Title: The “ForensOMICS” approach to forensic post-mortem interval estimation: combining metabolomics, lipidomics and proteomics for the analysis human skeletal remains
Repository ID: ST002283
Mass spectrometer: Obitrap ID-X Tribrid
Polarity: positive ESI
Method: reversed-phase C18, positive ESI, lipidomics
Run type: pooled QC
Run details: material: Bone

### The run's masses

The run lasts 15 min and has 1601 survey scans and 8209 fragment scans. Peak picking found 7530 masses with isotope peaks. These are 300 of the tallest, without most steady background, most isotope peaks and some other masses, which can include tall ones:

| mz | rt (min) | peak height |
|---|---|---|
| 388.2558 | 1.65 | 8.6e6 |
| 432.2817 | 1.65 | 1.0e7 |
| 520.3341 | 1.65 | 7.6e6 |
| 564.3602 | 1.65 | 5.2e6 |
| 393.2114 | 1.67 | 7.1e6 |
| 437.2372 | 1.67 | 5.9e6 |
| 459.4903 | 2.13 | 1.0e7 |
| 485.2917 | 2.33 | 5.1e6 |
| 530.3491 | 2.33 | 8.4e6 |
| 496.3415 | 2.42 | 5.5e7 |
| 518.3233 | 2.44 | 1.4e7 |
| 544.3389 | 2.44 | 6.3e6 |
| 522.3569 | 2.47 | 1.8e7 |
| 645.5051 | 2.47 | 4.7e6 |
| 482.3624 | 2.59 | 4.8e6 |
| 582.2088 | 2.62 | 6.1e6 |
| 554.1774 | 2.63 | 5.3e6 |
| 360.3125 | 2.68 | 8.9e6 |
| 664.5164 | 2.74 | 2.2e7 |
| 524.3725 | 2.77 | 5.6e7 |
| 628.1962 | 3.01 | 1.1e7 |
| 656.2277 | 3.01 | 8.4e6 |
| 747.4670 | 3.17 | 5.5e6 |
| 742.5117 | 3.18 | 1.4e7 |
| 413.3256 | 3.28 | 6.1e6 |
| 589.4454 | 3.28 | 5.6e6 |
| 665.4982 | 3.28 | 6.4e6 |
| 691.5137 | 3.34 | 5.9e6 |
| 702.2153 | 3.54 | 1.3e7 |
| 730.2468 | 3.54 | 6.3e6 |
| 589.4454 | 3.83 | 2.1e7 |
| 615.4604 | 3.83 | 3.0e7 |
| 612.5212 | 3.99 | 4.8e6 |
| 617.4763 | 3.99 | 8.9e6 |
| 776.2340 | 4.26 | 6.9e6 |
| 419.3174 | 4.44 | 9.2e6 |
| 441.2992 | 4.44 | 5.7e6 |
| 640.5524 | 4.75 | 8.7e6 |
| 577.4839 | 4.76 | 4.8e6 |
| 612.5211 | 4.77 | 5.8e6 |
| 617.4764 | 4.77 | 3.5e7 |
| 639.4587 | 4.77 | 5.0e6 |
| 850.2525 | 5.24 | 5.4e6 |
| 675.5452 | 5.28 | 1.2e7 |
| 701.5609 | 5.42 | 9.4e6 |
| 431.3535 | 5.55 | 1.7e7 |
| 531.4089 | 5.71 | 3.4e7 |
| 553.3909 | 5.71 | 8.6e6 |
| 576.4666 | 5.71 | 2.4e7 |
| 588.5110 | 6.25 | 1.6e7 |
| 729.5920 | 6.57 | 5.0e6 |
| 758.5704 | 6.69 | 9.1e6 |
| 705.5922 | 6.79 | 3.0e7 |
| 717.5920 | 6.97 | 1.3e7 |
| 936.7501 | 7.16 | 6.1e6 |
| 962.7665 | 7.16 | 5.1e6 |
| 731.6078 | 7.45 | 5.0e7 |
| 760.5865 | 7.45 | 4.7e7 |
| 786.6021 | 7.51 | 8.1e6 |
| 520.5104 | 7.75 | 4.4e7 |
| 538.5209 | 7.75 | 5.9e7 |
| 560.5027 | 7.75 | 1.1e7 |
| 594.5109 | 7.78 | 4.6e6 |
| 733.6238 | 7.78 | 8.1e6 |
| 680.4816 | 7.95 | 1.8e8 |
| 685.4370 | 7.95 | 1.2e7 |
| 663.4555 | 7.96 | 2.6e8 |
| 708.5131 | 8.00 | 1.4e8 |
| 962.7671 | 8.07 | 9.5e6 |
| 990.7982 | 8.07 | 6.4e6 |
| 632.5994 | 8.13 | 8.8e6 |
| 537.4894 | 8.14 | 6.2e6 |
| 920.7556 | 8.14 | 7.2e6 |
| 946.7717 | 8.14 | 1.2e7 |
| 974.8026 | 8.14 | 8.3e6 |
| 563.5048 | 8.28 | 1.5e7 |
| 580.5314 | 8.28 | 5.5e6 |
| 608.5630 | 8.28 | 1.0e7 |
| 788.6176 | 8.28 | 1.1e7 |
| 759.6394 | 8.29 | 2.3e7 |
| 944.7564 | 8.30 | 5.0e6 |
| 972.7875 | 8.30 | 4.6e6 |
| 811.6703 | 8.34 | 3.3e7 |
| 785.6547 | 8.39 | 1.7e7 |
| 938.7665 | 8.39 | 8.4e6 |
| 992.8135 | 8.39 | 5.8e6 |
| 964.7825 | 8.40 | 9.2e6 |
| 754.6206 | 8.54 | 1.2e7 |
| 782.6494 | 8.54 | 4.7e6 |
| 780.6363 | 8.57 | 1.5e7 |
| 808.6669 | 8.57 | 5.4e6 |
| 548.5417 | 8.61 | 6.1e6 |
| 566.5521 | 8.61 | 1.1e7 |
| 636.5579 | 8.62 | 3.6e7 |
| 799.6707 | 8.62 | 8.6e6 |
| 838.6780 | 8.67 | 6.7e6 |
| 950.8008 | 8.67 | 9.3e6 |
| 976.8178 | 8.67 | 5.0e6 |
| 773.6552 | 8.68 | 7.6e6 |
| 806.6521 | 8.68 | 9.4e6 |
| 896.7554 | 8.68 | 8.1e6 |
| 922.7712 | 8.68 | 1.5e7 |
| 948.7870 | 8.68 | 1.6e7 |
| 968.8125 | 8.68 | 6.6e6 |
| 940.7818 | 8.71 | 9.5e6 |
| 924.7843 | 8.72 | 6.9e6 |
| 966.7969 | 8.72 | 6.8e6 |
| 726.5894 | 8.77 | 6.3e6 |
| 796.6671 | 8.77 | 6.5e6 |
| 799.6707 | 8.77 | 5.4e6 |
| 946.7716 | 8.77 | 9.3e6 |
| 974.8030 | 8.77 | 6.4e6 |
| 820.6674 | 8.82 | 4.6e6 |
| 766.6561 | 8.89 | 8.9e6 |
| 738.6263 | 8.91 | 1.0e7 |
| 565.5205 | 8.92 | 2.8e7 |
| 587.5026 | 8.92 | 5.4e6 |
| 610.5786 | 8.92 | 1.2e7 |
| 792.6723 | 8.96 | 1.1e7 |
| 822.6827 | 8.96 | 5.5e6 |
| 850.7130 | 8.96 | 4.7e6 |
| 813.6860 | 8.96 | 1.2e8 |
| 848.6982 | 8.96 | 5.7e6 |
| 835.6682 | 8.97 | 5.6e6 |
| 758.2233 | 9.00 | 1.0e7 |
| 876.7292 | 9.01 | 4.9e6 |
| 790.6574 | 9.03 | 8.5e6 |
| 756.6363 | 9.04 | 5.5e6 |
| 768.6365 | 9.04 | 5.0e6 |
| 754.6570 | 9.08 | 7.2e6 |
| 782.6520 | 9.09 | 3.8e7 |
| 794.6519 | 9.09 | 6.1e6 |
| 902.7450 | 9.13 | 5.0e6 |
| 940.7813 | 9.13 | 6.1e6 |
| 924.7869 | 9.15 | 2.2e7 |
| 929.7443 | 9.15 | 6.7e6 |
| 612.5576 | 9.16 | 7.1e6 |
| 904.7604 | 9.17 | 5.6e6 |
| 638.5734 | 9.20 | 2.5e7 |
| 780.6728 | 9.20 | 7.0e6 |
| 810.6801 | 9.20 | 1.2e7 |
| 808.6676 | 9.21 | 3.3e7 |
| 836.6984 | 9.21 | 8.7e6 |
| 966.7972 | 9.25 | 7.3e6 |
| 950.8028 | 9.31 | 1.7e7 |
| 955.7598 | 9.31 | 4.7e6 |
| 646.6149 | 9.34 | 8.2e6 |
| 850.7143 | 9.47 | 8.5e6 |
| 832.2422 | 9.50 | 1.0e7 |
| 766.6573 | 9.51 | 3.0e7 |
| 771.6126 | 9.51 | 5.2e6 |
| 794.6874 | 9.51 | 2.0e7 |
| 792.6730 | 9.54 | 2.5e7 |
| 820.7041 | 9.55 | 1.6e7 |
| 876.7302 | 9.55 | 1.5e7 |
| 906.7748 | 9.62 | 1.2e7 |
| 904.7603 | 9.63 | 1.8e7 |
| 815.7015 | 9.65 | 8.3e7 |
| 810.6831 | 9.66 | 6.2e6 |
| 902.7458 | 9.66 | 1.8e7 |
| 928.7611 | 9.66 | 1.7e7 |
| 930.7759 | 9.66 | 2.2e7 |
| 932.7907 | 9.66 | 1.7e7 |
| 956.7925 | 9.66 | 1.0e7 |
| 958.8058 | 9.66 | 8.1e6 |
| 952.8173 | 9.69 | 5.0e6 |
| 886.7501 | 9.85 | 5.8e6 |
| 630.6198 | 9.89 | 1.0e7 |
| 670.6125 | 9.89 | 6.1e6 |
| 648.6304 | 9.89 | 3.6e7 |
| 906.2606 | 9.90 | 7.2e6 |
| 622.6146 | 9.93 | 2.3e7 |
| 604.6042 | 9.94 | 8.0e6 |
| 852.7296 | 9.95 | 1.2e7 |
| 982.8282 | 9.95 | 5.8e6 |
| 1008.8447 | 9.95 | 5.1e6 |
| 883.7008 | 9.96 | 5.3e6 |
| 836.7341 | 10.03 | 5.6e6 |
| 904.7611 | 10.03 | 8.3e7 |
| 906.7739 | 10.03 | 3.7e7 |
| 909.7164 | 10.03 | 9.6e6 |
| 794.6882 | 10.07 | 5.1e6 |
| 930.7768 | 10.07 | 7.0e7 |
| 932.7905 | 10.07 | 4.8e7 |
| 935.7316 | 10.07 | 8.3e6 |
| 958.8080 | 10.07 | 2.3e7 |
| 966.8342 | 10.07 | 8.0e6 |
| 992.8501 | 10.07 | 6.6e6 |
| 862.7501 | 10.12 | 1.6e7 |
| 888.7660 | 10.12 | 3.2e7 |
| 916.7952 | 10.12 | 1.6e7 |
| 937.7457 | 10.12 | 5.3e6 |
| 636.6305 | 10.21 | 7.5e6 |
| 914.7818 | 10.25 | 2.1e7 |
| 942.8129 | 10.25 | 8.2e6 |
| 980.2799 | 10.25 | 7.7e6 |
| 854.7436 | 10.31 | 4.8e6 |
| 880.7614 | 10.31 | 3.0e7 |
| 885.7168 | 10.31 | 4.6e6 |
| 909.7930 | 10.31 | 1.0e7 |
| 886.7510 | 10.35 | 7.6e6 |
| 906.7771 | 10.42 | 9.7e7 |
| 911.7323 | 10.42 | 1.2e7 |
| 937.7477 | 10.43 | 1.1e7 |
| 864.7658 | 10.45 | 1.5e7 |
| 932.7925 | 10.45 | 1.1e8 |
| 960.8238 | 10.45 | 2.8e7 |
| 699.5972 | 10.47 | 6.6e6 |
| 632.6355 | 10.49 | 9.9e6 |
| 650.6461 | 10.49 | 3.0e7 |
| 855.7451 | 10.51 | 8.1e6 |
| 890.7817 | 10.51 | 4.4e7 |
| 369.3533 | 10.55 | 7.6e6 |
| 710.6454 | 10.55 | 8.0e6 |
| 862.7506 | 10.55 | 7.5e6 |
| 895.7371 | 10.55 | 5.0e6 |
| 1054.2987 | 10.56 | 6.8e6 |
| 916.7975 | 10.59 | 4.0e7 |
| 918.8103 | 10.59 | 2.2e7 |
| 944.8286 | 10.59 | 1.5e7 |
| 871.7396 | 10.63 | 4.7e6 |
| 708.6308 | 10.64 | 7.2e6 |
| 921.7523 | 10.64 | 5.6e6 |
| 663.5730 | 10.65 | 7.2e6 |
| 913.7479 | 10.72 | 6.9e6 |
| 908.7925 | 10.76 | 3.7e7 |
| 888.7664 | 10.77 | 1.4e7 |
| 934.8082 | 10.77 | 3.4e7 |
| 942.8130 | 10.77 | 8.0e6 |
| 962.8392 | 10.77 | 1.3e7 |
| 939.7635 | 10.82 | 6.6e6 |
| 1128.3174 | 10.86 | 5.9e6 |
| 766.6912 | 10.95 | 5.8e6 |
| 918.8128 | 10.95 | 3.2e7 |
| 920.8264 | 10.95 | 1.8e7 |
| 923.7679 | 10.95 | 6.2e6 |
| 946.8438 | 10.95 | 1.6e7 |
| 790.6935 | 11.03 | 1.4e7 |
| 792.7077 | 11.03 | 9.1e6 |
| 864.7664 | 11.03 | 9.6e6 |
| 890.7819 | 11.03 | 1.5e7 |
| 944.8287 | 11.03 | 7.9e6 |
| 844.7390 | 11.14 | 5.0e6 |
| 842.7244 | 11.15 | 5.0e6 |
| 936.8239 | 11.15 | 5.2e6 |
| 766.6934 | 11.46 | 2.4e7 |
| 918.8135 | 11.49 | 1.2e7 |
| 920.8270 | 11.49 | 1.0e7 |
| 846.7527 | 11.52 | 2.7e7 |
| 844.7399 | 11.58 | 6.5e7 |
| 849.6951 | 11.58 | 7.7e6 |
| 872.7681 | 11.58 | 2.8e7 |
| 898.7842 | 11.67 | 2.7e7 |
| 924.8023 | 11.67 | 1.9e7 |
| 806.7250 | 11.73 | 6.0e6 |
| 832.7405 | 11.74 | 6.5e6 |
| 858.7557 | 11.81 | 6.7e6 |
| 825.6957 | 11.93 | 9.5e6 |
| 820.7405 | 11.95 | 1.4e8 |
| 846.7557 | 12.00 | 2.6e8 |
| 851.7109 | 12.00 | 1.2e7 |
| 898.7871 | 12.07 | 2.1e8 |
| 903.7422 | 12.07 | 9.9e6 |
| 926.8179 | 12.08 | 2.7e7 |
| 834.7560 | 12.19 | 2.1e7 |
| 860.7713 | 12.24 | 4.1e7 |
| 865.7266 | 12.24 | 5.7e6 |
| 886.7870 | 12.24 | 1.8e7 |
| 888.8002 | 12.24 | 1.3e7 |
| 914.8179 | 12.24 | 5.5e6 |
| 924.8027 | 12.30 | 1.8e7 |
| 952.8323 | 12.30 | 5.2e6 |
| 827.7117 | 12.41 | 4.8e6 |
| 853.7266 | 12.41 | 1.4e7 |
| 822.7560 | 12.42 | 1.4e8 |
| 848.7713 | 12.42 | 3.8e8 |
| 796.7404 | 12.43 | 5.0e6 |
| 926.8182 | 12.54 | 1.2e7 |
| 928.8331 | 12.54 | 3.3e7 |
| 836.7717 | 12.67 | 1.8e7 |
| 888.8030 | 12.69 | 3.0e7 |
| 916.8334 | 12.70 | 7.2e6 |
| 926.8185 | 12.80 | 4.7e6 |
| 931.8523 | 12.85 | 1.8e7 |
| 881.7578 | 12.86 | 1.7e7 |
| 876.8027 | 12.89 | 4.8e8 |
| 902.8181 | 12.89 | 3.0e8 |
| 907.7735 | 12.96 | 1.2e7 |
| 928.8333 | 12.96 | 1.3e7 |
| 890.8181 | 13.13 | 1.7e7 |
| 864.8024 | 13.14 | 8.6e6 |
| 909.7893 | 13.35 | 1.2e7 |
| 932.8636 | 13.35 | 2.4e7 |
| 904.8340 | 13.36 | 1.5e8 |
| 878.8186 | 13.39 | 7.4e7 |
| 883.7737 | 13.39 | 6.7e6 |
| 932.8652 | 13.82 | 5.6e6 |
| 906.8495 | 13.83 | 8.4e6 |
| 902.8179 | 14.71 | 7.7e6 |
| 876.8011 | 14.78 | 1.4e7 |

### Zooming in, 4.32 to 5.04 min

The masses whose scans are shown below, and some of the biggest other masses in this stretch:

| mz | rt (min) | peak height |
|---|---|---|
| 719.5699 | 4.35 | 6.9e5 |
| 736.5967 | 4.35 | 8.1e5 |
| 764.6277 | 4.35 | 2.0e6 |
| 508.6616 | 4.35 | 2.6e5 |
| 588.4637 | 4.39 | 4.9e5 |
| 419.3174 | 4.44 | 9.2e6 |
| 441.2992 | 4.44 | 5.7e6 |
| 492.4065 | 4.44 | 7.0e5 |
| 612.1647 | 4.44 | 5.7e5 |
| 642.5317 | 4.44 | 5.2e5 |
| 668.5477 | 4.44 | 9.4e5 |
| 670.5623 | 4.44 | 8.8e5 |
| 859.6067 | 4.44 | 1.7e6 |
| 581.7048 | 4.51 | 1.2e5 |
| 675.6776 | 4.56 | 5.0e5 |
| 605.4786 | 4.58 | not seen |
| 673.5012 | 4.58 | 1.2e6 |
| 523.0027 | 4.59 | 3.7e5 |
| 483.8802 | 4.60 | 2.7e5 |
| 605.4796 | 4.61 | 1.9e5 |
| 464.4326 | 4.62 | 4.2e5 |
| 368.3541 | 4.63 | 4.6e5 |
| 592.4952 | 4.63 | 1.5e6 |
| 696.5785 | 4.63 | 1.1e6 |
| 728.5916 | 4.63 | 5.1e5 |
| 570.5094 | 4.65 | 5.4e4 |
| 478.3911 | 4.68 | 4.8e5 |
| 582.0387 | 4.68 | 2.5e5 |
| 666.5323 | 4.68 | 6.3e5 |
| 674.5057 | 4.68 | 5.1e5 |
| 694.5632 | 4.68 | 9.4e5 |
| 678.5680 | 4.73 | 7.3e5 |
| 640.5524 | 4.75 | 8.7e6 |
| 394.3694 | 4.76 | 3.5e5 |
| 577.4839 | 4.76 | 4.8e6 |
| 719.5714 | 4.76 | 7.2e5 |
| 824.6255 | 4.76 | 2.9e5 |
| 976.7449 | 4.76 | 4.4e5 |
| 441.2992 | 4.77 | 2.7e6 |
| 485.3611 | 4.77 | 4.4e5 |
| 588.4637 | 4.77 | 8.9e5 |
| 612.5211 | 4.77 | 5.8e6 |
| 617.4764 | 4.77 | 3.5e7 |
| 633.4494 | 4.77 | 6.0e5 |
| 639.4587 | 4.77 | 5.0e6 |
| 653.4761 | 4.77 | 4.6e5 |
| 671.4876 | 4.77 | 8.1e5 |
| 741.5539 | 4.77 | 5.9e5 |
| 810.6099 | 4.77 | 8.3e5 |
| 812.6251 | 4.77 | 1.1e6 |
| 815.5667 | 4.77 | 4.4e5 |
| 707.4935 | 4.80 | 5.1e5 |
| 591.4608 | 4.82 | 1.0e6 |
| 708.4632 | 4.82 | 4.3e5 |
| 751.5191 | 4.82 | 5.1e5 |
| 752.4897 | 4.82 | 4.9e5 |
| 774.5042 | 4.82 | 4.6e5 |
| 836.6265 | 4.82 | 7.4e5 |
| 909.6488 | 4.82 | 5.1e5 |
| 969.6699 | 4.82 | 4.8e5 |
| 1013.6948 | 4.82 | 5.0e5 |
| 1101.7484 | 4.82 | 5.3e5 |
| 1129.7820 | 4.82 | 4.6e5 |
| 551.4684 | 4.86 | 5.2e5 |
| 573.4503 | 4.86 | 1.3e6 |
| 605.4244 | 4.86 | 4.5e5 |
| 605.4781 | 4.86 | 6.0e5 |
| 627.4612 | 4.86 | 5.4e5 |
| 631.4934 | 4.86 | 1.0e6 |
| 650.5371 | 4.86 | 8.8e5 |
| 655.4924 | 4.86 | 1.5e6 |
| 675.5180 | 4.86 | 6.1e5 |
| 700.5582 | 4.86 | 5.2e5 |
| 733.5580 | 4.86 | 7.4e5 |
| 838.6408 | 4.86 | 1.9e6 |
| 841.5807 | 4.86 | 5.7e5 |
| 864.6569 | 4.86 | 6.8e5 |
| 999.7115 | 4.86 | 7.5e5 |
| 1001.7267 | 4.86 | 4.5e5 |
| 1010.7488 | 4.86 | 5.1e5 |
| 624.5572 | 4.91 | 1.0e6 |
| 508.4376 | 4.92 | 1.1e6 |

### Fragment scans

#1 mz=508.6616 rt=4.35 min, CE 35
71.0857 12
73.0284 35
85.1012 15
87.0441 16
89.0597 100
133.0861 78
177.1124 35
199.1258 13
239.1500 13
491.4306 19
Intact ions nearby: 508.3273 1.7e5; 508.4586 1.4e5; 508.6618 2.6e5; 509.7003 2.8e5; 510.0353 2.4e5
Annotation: Low-mass fragments fit 89.0597 C4H9O2+, 87.0441 C4H7O2+, 85.1012 C6H13+, 73.0284 C3H5O2+, 71.0857 C5H11+. No formula scored well. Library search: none. The spectrum may be mixed.

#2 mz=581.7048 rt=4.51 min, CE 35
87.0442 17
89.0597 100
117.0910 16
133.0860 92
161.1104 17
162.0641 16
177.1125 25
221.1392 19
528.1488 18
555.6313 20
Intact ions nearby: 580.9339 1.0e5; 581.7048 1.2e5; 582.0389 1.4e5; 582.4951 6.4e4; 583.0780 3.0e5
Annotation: Low-mass fragments fit 117.0910 C6H13O2+, 89.0597 C4H9O2+, 87.0442 C4H7O2+. No formula scored well. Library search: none. The spectrum may be mixed.

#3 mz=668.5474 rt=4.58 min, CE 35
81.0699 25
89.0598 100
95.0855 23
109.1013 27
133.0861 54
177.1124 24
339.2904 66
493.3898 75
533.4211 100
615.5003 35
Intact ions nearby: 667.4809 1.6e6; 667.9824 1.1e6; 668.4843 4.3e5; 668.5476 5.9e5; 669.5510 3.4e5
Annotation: C39H74NO7+; most likely C39H70O7 as [M+NH4]+. No structure assigned. A better scan would help confirm this. The spectrum may be mixed.
Annotated peaks: m/z 81.0699 C6H9+; m/z 95.0855 C7H11+; m/z 109.1013 C8H13+; m/z 339.2904 C21H39O3+; m/z 493.3898 C30H53O5+ (loss of C9H21NO2); m/z 615.5003 C39H67O5+ (loss of 2 H2O + NH3)

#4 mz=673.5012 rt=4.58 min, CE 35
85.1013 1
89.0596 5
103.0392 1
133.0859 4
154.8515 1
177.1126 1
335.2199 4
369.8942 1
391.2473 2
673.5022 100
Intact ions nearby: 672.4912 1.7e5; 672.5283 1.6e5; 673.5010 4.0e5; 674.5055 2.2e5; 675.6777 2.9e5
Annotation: Tentative composition C39H70NaO7+.
Annotated peaks: m/z 85.1013 C6H13+; m/z 103.0392 C4H7O3+; m/z 335.2199 C18H32NaO4+; m/z 673.5022 C39H70NaO7+ precursor

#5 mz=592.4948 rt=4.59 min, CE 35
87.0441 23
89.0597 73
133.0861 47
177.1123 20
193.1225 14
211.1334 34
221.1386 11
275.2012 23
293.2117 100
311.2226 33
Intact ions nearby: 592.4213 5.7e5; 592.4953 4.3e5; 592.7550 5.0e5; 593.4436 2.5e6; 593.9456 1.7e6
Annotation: Tentative composition C36H66NO5+. The spectrum may be mixed.
Annotated peaks: m/z 87.0441 C4H7O2+; m/z 193.1225 C12H17O2+; m/z 211.1334 C12H19O3+; m/z 275.2012 C18H27O2+; m/z 293.2117 C18H29O3+; m/z 311.2226 C18H31O4+

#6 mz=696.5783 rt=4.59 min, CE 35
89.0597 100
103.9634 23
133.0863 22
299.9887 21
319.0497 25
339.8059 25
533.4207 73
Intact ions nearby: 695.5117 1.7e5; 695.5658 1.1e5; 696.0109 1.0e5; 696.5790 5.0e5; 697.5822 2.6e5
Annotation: Tentative composition C41H78NO7+. A better scan would help confirm this.

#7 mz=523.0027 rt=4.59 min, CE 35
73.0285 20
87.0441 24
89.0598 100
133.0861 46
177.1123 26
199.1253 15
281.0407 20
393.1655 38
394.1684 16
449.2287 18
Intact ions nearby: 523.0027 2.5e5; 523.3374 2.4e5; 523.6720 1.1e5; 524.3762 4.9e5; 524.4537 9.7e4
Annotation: Low-mass fragments fit 89.0598 C4H9O2+, 87.0441 C4H7O2+, 73.0285 C3H5O2+. No formula scored well. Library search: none. The spectrum may be mixed.

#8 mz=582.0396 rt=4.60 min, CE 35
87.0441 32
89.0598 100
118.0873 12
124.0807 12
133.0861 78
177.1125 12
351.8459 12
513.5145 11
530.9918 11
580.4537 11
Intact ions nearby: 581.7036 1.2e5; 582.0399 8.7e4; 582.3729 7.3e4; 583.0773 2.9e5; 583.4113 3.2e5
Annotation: Low-mass fragments fit 89.0598 C4H9O2+, 87.0441 C4H7O2+. No formula scored well. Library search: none. The spectrum may be mixed.

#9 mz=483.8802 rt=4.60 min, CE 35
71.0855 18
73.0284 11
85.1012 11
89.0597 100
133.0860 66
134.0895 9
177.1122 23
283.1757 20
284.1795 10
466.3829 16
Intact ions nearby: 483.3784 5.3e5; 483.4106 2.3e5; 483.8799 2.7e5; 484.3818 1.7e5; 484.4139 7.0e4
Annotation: Low-mass fragments fit 89.0597 C4H9O2+, 85.1012 C6H13+, 73.0284 C3H5O2+, 71.0855 C5H11+. No formula scored well. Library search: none. The spectrum may be mixed.

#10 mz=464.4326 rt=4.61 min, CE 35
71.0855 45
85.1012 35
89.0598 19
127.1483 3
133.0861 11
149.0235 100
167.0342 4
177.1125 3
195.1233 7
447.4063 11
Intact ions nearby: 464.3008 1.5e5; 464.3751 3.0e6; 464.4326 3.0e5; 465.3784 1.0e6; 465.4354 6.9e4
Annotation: Composition C26H58NO5+; not identified further. Class: Organooxygen compounds. A better scan would help confirm this. The spectrum may be mixed.
Annotated peaks: m/z 71.0855 C5H11+; m/z 85.1012 C6H13+; m/z 195.1233 C8H19O5+; m/z 447.4063 C26H55O5+ (loss of NH3)

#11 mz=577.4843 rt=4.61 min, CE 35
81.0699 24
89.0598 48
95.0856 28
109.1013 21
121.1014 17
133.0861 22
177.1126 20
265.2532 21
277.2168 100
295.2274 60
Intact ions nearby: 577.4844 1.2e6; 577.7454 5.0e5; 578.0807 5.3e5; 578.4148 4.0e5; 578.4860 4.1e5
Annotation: Composition C36H65O5+; not identified further. A better scan would help confirm this.
Annotated peaks: m/z 81.0699 C6H9+; m/z 95.0856 C7H11+; m/z 109.1013 C8H13+; m/z 121.1014 C9H13+; m/z 265.2532 C18H33O+; m/z 277.2168 C18H29O2+; m/z 295.2274 C18H31O3+

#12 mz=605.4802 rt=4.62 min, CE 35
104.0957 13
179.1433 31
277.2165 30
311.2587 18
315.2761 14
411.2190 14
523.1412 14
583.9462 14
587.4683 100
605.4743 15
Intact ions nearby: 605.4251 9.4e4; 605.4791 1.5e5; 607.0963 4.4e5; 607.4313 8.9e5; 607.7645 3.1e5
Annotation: Tentative composition C37H65O6+.
Annotated peaks: m/z 179.1433 C12H19O+; m/z 277.2165 C18H29O2+; m/z 311.2587 C19H35O3+; m/z 587.4683 C37H63O5+ (loss of H2O); m/z 605.4743 C37H65O6+ precursor

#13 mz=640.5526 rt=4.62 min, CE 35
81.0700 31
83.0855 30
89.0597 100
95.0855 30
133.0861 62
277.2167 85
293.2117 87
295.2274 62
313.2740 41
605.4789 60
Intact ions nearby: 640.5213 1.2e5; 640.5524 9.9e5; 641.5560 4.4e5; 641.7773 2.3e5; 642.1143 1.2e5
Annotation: Tentative composition C38H74NO6+.
Annotated peaks: m/z 81.0700 C6H9+; m/z 83.0855 C6H11+; m/z 95.0855 C7H11+; m/z 277.2167 C18H29O2+; m/z 293.2117 C18H29O3+; m/z 295.2274 C18H31O3+; m/z 313.2740 C19H37O3+

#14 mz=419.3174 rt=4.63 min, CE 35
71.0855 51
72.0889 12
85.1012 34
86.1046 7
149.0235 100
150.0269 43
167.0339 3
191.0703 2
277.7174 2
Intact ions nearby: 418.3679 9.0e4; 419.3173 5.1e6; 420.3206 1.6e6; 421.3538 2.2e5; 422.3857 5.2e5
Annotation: C26H43O4+; most likely C26H42O4 as [M+H]+. No structure assigned. Class: Benzene and substituted derivatives.
Annotated peaks: m/z 71.0855 C5H11+; m/z 85.1012 C6H13+; m/z 149.0235 C8H5O3+

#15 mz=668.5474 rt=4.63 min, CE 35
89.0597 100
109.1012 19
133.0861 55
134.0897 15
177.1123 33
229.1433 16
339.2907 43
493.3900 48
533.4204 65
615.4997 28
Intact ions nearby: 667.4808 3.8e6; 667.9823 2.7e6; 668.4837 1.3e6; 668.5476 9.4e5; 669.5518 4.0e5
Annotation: C39H74NO7+; most likely C39H70O7 as [M+NH4]+. No structure assigned. A better scan would help confirm this. The spectrum may be mixed.
Annotated peaks: m/z 109.1012 C8H13+; m/z 229.1433 C12H21O4+; m/z 339.2907 C21H39O3+; m/z 493.3900 C30H53O5+ (loss of C9H21NO2); m/z 615.4997 C39H67O5+ (loss of 2 H2O + NH3)

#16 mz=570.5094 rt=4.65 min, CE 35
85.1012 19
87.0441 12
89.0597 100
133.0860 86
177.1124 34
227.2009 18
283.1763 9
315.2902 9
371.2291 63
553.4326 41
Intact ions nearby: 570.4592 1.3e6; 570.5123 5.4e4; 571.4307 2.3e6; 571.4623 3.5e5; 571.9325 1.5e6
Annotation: Low-mass fragments fit 89.0597 C4H9O2+, 87.0441 C4H7O2+, 85.1012 C6H13+. No formula scored well. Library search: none. The spectrum may be mixed.

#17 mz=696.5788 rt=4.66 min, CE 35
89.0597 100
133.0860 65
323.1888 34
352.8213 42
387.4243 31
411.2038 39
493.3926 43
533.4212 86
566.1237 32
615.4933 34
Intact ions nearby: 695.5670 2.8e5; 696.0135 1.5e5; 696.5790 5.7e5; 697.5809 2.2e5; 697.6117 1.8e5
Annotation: Tentative composition C41H78NO7+.

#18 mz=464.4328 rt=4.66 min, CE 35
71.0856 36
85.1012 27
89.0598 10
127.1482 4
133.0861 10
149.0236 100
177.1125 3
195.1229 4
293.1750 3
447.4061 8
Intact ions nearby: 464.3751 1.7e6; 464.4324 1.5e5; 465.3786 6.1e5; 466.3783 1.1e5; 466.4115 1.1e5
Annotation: Composition C26H58NO5+; not identified further. A better scan would help confirm this. The spectrum may be mixed.

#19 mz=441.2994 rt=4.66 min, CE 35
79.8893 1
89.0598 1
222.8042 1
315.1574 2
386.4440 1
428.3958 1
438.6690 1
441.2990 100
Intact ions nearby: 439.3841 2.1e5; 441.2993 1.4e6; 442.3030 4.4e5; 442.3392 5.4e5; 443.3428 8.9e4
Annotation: Elutes with scan 14, and the two masses fit one molecule, C26H42O4, as [M+H]+ there and [M+Na]+ here. The ion is then C26H42NaO4+.

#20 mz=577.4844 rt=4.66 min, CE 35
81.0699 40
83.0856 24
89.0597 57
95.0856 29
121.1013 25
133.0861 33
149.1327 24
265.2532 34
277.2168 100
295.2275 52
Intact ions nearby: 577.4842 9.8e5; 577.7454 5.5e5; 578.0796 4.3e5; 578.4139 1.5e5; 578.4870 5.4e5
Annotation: Composition C36H65O5+; not identified further. A better scan would help confirm this. The spectrum may be mixed.
Annotated peaks: m/z 81.0699 C6H9+; m/z 83.0856 C6H11+; m/z 95.0856 C7H11+; m/z 121.1013 C9H13+; m/z 149.1327 C11H17+; m/z 265.2532 C18H33O+; m/z 277.2168 C18H29O2+; m/z 295.2275 C18H31O3+

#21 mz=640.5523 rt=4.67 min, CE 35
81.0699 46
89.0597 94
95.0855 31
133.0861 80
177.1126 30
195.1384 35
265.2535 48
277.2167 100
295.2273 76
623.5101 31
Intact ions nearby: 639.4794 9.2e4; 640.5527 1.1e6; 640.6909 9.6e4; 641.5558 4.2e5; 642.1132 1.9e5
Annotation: Low-mass fragments fit 95.0855 C7H11+, 89.0597 C4H9O2+, 81.0699 C6H9+. No formula scored well. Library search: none.

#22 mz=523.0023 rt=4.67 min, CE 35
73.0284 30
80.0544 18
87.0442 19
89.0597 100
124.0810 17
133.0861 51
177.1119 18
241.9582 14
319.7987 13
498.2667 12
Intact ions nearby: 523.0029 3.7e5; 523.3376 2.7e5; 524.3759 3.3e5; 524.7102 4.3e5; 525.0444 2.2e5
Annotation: Low-mass fragments fit 89.0597 C4H9O2+, 87.0442 C4H7O2+, 73.0284 C3H5O2+. No formula scored well. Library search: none.

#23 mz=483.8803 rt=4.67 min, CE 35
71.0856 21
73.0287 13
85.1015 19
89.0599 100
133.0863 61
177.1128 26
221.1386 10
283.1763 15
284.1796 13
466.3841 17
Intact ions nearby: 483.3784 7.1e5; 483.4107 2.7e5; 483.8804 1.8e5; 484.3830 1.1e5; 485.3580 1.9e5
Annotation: Low-mass fragments fit 89.0599 C4H9O2+, 85.1015 C6H13+, 73.0287 C3H5O2+, 71.0856 C5H11+. No formula scored well. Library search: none. The spectrum may be mixed.

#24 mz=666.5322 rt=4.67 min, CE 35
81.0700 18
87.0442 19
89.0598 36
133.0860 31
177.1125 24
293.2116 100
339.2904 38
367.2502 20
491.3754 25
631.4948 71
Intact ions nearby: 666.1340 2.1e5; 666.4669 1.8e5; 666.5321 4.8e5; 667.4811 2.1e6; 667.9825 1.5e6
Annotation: C39H72NO7+; most likely C39H68O7 as [M+NH4]+. No structure assigned. The spectrum may be mixed.
Annotated peaks: m/z 81.0700 C6H9+; m/z 87.0442 C4H7O2+; m/z 293.2116 C18H29O3+; m/z 339.2904 C21H39O3+; m/z 491.3754 C30H51O5+ (loss of C9H21NO2); m/z 631.4948 C39H67O6+ (loss of H2O + NH3)

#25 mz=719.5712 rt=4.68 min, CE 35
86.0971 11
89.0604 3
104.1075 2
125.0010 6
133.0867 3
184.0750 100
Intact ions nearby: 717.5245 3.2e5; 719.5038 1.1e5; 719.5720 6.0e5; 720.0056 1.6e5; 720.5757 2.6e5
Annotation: C39H80N2O7P+; most likely C39H79N2O7P as [M+H]+. No structure assigned.
Annotated peaks: m/z 86.0971 C5H12N+; m/z 184.0750 C12H10NO+

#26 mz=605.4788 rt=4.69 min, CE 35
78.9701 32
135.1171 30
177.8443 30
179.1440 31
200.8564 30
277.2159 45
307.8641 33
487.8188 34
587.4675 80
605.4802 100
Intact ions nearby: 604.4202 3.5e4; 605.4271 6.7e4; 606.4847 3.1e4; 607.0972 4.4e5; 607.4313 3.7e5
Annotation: Tentative composition C37H65O6+.

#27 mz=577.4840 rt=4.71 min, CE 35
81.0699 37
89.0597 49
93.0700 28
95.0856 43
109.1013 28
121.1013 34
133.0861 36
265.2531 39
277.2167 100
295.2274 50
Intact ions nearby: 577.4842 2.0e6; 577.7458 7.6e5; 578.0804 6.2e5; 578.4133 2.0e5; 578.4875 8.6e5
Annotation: Composition C36H65O5+; not identified further. A better scan would help confirm this.
Annotated peaks: m/z 81.0699 C6H9+; m/z 93.0700 C7H9+; m/z 95.0856 C7H11+; m/z 109.1013 C8H13+; m/z 121.1013 C9H13+; m/z 265.2531 C18H33O+; m/z 277.2167 C18H29O2+; m/z 295.2274 C18H31O3+

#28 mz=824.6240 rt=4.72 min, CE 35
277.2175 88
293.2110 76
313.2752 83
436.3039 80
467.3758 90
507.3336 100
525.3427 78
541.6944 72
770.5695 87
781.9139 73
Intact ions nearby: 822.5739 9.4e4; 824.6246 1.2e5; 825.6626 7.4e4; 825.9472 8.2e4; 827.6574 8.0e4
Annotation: Tentative composition C45H87NNaO10+. Another ion of the same compound would help confirm this.

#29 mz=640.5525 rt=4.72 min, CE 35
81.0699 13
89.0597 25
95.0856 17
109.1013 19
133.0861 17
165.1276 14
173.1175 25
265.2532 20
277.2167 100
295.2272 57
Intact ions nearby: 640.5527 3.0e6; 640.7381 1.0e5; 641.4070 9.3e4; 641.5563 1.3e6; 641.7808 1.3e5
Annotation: Tentative composition C38H74NO6+.
Annotated peaks: m/z 81.0699 C6H9+; m/z 95.0856 C7H11+; m/z 109.1013 C8H13+; m/z 165.1276 C11H17O+; m/z 173.1175 C9H17O3+; m/z 265.2532 C18H33O+; m/z 277.2167 C18H29O2+; m/z 295.2272 C18H31O3+

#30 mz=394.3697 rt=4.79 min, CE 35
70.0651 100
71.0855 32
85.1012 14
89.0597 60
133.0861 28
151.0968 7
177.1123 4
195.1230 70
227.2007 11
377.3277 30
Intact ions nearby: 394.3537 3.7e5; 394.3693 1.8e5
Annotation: Low-mass fragments fit 151.0968 C6H15O4+, 89.0597 C4H9O2+, 85.1012 C6H13+, 71.0855 C5H11+, 70.0651 C4H8N+. No formula scored well. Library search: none. The spectrum may be mixed.

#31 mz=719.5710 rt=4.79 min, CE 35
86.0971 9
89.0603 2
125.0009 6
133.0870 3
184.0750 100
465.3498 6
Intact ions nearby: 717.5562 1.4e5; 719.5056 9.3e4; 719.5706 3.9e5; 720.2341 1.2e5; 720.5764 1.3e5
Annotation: C39H80N2O7P+; most likely C39H79N2O7P as [M+H]+. No structure assigned.
Annotated peaks: m/z 86.0971 C5H12N+; m/z 125.0009 C2H6O4P+; m/z 184.0750 C12H10NO+

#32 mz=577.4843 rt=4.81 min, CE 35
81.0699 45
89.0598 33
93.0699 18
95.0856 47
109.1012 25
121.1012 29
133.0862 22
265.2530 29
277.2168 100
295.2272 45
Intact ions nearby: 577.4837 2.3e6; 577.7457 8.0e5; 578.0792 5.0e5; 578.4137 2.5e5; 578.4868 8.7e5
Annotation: Composition C36H65O5+; not identified further. A better scan would help confirm this.
Annotated peaks: m/z 81.0699 C6H9+; m/z 93.0699 C7H9+; m/z 95.0856 C7H11+; m/z 109.1012 C8H13+; m/z 121.1012 C9H13+; m/z 265.2530 C18H33O+; m/z 277.2168 C18H29O2+; m/z 295.2272 C18H31O3+

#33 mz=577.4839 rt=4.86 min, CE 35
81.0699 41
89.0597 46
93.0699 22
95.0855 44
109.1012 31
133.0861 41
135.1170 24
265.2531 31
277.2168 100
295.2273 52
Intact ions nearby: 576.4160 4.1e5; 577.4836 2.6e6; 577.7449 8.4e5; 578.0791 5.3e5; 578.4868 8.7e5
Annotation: Tentative composition C36H65O5+. A better scan would help confirm this.
Annotated peaks: m/z 81.0699 C6H9+; m/z 93.0699 C7H9+; m/z 95.0855 C7H11+; m/z 109.1012 C8H13+; m/z 135.1170 C10H15+; m/z 265.2531 C18H33O+; m/z 277.2168 C18H29O2+; m/z 295.2273 C18H31O3+

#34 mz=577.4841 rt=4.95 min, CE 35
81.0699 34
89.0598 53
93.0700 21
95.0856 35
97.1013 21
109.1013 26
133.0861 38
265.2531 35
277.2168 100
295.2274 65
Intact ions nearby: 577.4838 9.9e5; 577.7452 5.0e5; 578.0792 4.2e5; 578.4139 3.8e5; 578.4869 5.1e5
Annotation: Tentative composition C36H65O5+. Another ion of the same compound would help confirm this.
Annotated peaks: m/z 81.0699 C6H9+; m/z 93.0700 C7H9+; m/z 95.0856 C7H11+; m/z 97.1013 C7H13+; m/z 109.1013 C8H13+; m/z 265.2531 C18H33O+; m/z 277.2168 C18H29O2+; m/z 295.2274 C18H31O3+

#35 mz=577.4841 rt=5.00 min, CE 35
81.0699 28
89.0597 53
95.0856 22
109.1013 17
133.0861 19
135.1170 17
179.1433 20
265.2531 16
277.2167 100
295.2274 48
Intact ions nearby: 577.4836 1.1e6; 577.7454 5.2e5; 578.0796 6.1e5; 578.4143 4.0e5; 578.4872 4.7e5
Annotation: Tentative composition C36H65O5+. The spectrum may be mixed.
Annotated peaks: m/z 81.0699 C6H9+; m/z 95.0856 C7H11+; m/z 109.1013 C8H13+; m/z 135.1170 C10H15+; m/z 179.1433 C12H19O+; m/z 265.2531 C18H33O+; m/z 277.2167 C18H29O2+; m/z 295.2274 C18H31O3+

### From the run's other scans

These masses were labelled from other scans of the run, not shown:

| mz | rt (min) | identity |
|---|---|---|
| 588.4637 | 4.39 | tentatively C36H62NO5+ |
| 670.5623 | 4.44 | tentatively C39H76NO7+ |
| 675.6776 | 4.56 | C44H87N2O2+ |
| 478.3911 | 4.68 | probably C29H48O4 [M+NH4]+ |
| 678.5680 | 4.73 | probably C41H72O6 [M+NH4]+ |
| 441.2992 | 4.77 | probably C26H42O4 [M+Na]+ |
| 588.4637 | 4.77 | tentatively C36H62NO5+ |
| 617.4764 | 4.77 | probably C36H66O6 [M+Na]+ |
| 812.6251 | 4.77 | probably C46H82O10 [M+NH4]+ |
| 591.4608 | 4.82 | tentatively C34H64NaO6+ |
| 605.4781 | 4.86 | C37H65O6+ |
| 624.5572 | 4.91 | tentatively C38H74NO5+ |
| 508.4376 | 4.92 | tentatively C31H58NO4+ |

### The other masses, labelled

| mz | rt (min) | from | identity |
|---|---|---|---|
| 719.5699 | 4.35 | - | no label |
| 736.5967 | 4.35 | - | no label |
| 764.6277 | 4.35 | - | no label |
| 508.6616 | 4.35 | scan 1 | no label |
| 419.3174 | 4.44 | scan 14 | probably C26H42O4 [M+H]+ |
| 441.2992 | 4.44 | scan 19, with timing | probably [M+Na]+ of the molecule that gives 419.3174 (C26H42O4) |
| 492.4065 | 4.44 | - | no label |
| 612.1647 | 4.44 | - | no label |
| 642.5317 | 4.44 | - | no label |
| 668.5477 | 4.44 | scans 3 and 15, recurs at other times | probably C39H70O7 [M+NH4]+ (the spectrum may be mixed) (perhaps background, or a peak's tail) |
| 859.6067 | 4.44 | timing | probably [2M+Na]+ of the molecule that gives 419.3174 (C26H42O4) |
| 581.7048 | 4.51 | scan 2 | no label |
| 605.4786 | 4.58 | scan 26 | tentatively C37H65O6+ (not in the survey scan, so doubtful) |
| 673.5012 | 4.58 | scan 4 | tentatively C39H70NaO7+ |
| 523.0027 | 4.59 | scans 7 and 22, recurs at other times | no label (perhaps background, or a peak's tail) |
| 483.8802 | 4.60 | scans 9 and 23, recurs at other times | no label (perhaps background, or a peak's tail) |
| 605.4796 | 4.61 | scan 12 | tentatively C37H65O6+ |
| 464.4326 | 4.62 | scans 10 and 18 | probably C26H58NO5+ (the spectrum may be mixed) |
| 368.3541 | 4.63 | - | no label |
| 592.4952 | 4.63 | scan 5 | tentatively C36H66NO5+ (the spectrum may be mixed) |
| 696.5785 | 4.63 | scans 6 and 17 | tentatively C41H78NO7+ |
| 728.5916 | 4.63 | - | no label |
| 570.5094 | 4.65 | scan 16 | no label |
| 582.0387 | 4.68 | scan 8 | no label |
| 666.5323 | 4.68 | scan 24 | probably C39H68O7 [M+NH4]+ (the spectrum may be mixed) |
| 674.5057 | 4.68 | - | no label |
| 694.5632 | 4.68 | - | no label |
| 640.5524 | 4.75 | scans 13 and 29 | tentatively C38H74NO6+ |
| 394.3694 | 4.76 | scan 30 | no label |
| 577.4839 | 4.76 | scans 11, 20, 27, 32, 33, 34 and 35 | probably C36H65O5+ |
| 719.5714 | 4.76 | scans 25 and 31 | probably C39H79N2O7P [M+H]+ |
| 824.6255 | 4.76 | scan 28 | tentatively C45H87NNaO10+ |
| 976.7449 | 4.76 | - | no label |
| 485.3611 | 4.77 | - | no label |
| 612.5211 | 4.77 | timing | probably [M+NH4]+ of the molecule that gives 617.4764 (C36H66O6) |
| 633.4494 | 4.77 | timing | probably [M+K]+ of the molecule that gives 617.4764 (C36H66O6) |
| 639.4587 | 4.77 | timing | probably [M+2Na-H]+ of the molecule that gives 617.4764 (C36H66O6) |
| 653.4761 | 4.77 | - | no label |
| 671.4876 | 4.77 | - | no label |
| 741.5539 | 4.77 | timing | probably [M+Na]+ of the molecule that gives 719.5714 (C39H79N2O7P) |
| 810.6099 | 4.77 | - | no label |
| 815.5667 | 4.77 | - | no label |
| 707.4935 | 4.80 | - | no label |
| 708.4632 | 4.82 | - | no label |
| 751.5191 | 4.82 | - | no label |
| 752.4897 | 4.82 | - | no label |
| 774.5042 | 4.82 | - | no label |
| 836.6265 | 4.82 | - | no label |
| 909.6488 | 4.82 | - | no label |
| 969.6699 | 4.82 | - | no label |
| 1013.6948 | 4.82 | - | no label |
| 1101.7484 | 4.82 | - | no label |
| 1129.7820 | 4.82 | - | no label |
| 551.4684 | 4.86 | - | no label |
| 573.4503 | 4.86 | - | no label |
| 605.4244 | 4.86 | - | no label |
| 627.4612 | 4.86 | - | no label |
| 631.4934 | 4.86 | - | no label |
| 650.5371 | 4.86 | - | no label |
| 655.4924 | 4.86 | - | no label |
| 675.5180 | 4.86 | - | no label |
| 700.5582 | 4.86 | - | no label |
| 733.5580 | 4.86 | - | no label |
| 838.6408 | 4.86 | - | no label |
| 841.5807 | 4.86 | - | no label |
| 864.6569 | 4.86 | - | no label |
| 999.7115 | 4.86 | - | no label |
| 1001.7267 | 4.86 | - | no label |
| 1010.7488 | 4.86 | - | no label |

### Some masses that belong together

- At 4.44 min, 3 masses probably come from one molecule, C26H42O4: 419.3174 [M+H]+, 441.2992 [M+Na]+ and 859.6067 [2M+Na]+.
- At 4.76 min, 2 masses probably come from one molecule, C39H79N2O7P: 719.5714 [M+H]+ and 741.5539 [M+Na]+.
- At 4.77 min, 4 masses probably come from one molecule, C36H66O6: 617.4764 [M+Na]+, 612.5211 [M+NH4]+, 633.4494 [M+K]+ and 639.4587 [M+2Na-H]+.